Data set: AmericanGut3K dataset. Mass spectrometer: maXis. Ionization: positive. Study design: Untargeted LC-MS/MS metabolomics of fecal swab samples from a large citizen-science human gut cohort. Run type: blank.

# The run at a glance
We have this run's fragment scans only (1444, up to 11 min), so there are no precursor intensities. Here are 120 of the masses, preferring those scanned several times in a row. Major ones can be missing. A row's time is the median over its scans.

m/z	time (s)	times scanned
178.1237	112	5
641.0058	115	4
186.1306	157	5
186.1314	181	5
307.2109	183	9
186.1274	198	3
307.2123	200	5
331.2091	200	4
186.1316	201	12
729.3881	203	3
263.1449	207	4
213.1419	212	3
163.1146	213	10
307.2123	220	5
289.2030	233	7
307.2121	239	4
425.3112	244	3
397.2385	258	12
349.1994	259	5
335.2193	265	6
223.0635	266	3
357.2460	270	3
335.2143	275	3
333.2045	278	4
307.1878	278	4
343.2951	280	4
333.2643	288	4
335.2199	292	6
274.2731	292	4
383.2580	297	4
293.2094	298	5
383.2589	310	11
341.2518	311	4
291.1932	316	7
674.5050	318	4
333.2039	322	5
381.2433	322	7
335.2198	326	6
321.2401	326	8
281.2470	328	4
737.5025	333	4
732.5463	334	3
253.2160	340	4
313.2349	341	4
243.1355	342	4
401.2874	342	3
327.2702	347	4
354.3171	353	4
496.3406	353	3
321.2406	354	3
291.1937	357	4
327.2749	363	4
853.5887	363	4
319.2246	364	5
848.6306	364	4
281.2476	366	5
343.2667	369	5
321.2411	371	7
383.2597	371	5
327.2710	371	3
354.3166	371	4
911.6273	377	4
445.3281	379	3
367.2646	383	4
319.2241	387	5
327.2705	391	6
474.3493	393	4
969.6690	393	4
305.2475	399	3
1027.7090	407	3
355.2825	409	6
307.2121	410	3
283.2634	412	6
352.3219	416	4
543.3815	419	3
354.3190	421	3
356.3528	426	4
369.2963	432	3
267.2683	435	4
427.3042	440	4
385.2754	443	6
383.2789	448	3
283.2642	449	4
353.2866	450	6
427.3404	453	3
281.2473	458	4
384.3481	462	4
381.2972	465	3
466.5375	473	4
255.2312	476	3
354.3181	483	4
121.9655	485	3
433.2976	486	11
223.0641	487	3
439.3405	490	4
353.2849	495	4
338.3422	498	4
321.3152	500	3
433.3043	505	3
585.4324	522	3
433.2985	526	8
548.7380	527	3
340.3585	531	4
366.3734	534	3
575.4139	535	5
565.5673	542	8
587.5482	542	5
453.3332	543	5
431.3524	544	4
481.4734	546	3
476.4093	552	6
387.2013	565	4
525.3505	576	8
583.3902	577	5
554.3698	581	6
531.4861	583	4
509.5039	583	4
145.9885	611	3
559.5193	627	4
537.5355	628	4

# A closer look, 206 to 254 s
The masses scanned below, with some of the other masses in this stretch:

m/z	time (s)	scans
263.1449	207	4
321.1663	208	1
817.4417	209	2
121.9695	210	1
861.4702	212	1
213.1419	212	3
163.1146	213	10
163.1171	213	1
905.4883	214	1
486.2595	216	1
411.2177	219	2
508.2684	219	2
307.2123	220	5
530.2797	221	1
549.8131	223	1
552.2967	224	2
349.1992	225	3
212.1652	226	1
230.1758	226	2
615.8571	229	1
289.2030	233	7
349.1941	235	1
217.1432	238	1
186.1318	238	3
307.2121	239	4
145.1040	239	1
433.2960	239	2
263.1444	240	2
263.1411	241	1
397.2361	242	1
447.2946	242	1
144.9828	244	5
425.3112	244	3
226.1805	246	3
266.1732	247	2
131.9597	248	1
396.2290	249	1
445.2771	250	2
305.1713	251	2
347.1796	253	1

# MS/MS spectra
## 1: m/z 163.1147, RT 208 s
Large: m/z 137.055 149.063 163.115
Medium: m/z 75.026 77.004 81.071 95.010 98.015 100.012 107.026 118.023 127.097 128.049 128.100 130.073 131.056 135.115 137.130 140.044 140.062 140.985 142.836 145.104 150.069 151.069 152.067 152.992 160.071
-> Mass differences fit H2O to 145.104.

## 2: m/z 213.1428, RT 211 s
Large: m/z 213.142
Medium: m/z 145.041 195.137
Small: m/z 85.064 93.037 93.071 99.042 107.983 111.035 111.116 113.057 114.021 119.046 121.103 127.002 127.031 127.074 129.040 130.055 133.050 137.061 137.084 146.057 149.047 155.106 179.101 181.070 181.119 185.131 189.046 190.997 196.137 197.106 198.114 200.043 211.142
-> By mass alone: 111.116 C8H15+.

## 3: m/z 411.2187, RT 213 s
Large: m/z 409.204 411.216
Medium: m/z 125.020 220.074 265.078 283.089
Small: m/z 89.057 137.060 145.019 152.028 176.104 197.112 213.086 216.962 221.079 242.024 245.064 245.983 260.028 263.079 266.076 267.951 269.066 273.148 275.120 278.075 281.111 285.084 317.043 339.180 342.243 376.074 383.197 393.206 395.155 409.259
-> Mass differences fit H2O to 393.206. By mass alone: 137.060 C8H9O2+.

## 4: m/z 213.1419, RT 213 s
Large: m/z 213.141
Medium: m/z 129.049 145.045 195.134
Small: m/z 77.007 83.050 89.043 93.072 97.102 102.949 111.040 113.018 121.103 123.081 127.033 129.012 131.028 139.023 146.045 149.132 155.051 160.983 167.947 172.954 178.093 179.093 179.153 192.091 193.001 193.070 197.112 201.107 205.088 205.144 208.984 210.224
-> Mass differences fit H2S to 179.153. By mass alone: 149.132 C11H17+, 97.102 C7H13+.

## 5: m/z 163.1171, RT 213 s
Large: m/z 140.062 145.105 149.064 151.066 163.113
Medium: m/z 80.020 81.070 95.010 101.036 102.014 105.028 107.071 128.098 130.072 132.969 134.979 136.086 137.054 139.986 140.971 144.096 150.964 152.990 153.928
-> No annotation.

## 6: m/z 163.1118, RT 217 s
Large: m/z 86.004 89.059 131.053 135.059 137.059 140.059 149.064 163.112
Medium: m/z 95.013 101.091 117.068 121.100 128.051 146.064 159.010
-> Ion formula probably C11H15O+. A better scan would help confirm this. Much of the strong signal is not assigned to this ion.

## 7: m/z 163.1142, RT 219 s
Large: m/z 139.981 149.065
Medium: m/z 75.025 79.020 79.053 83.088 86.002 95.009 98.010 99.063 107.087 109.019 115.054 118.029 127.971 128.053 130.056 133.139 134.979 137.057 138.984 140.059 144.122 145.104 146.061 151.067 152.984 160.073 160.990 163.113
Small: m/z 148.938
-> Mass differences fit H2O to 145.104.

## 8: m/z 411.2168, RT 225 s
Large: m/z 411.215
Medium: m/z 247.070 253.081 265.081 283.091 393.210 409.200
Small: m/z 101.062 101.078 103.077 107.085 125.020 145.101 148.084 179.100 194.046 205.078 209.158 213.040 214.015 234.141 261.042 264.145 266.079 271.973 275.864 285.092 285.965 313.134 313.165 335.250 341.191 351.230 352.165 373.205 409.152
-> By mass alone: 145.101 C11H13+, 107.085 C8H11+.

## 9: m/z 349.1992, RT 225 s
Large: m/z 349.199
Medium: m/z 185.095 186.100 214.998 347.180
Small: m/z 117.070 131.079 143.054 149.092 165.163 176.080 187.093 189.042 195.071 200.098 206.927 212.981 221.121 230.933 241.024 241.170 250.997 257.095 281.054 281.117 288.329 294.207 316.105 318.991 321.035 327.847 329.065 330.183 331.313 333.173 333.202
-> Ion formula probably C20H29O5+. A better scan would help confirm this.

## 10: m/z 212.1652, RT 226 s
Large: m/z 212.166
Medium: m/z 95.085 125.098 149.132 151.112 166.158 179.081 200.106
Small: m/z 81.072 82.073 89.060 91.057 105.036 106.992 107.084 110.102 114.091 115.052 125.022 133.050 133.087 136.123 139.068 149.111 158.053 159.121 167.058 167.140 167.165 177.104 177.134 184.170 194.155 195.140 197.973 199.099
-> Mass differences fit H2O to 194.155, CO to 184.170. By mass alone: 166.158 C11H20N+, 151.112 C10H15O+, 149.132 C11H17+, 114.091 C6H12NO+, 95.085 C7H11+, 89.060 C4H9O2+. Commonly read as 89.060 (polyethylene glycol unit), though other structures fit.

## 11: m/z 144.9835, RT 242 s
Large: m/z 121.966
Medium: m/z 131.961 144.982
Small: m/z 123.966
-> Ion formula probably C5H2N2NaS+. This spectrum alone may not be enough to confirm it. Much of the strong signal is not assigned to this ion.

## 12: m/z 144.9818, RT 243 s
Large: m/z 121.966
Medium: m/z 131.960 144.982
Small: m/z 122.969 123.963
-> Likely inorganic or metal-containing ion.

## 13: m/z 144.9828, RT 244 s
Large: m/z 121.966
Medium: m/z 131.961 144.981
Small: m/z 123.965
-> Likely inorganic or metal-containing ion.

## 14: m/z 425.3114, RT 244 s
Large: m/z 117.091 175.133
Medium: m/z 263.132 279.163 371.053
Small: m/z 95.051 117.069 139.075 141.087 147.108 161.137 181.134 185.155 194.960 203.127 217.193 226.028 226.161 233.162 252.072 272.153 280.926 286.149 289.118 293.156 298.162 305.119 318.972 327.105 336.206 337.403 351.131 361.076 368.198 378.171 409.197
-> Likely PPG (7), CC(O)COC(C)COC(C)COC(C)COC(C)COC(C)COC(C)CO (C21H44O8, [M+H]+). Class: Organooxygen compounds.
Structure candidates for C21H44O8 [M+H]+, most likely first: PPG (7), CC(O)COC(C)COC(C)COC(C)COC(C)COC(C)COC(C)CO 79% | none of these 21%
Peaks: 117.069 C9H9+ | 117.091 C6H13O2+ | 139.075 C8H11O2+ | 175.133 C9H19O3+ | 203.127 C10H19O4+ | 217.193 C16H25+

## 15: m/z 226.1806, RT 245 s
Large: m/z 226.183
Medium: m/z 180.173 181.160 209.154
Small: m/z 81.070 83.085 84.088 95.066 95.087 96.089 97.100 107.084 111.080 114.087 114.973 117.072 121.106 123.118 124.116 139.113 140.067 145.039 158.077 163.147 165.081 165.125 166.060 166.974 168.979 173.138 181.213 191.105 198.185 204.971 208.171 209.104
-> Mass differences fit NH3 to 209.154, H2O to 208.171, CO to 198.185. By mass alone: 83.085 C6H11+, 81.070 C6H9+.

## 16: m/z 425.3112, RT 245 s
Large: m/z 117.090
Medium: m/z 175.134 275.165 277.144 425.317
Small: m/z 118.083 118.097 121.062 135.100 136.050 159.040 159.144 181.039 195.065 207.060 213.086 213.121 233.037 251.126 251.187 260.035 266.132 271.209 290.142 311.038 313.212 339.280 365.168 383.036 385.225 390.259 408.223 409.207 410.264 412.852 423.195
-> Likely PPG (7), CC(O)COC(C)COC(C)COC(C)COC(C)COC(C)COC(C)CO (C21H44O8, [M+H]+). Class: Organooxygen compounds.
Structure candidates for C21H44O8 [M+H]+, most likely first: PPG (7), CC(O)COC(C)COC(C)COC(C)COC(C)COC(C)COC(C)CO 80% | none of these 20%
Peaks: 117.090 C6H13O2+

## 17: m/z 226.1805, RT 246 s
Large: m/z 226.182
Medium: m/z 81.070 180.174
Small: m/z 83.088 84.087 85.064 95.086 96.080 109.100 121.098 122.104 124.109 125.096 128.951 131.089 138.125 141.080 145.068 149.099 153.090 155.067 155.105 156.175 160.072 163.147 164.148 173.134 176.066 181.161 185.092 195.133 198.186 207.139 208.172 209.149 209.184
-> Mass differences fit CO to 198.186, CH2O2 to 180.174. By mass alone: 163.147 C12H19+, 156.175 C10H22N+, 109.100 C8H13+, 96.080 C6H10N+, 95.086 C7H11+, 81.070 C6H9+.

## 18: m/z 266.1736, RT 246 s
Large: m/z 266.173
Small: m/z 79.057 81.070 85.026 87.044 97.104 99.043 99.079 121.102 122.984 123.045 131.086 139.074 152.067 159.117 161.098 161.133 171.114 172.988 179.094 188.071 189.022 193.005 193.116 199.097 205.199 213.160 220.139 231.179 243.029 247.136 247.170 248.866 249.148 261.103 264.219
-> Ion formula probably C13H25NNaO3+. Another ion of the same compound would help confirm this.

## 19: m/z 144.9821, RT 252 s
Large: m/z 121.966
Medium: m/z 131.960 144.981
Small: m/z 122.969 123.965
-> Likely inorganic or metal-containing ion.

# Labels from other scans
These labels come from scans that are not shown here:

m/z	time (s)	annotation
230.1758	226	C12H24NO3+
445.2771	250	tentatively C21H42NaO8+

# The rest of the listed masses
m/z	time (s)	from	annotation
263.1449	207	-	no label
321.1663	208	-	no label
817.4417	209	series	likely an ethoxylated polymer, in a series with steps of C2H4O
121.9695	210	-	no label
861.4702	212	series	likely an ethoxylated polymer, in a series with steps of C2H4O
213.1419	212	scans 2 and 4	no label
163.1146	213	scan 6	tentatively C11H15O+ (the spectrum may be mixed)
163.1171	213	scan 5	no label
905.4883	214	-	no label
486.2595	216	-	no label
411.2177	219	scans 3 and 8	no label
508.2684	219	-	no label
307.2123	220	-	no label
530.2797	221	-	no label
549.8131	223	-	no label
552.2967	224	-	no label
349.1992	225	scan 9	tentatively C20H29O5+
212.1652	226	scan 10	no label
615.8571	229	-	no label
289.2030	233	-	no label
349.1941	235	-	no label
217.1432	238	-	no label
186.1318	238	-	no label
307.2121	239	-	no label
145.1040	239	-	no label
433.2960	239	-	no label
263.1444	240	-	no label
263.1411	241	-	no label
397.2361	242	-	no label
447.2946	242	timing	probably [M+Na]+ of the molecule that gives 425.3112 (likely PPG (7)), usually a lab contaminant
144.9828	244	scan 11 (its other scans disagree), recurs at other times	tentatively C5H2N2NaS+ (the spectrum may be mixed) (perhaps background, or a peak's tail)
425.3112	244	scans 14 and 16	likely PPG (7), C21H44O8 [M+H]+, usually a lab contaminant
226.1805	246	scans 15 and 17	no label
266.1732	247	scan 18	tentatively C13H25NNaO3+
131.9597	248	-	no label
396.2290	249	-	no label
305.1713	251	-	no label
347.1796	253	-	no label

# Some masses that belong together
- At 244 s, 2 masses probably come from one molecule, likely PPG (7) (C21H44O8), usually a lab contaminant: 425.3112 [M+H]+ and 447.2946 [M+Na]+.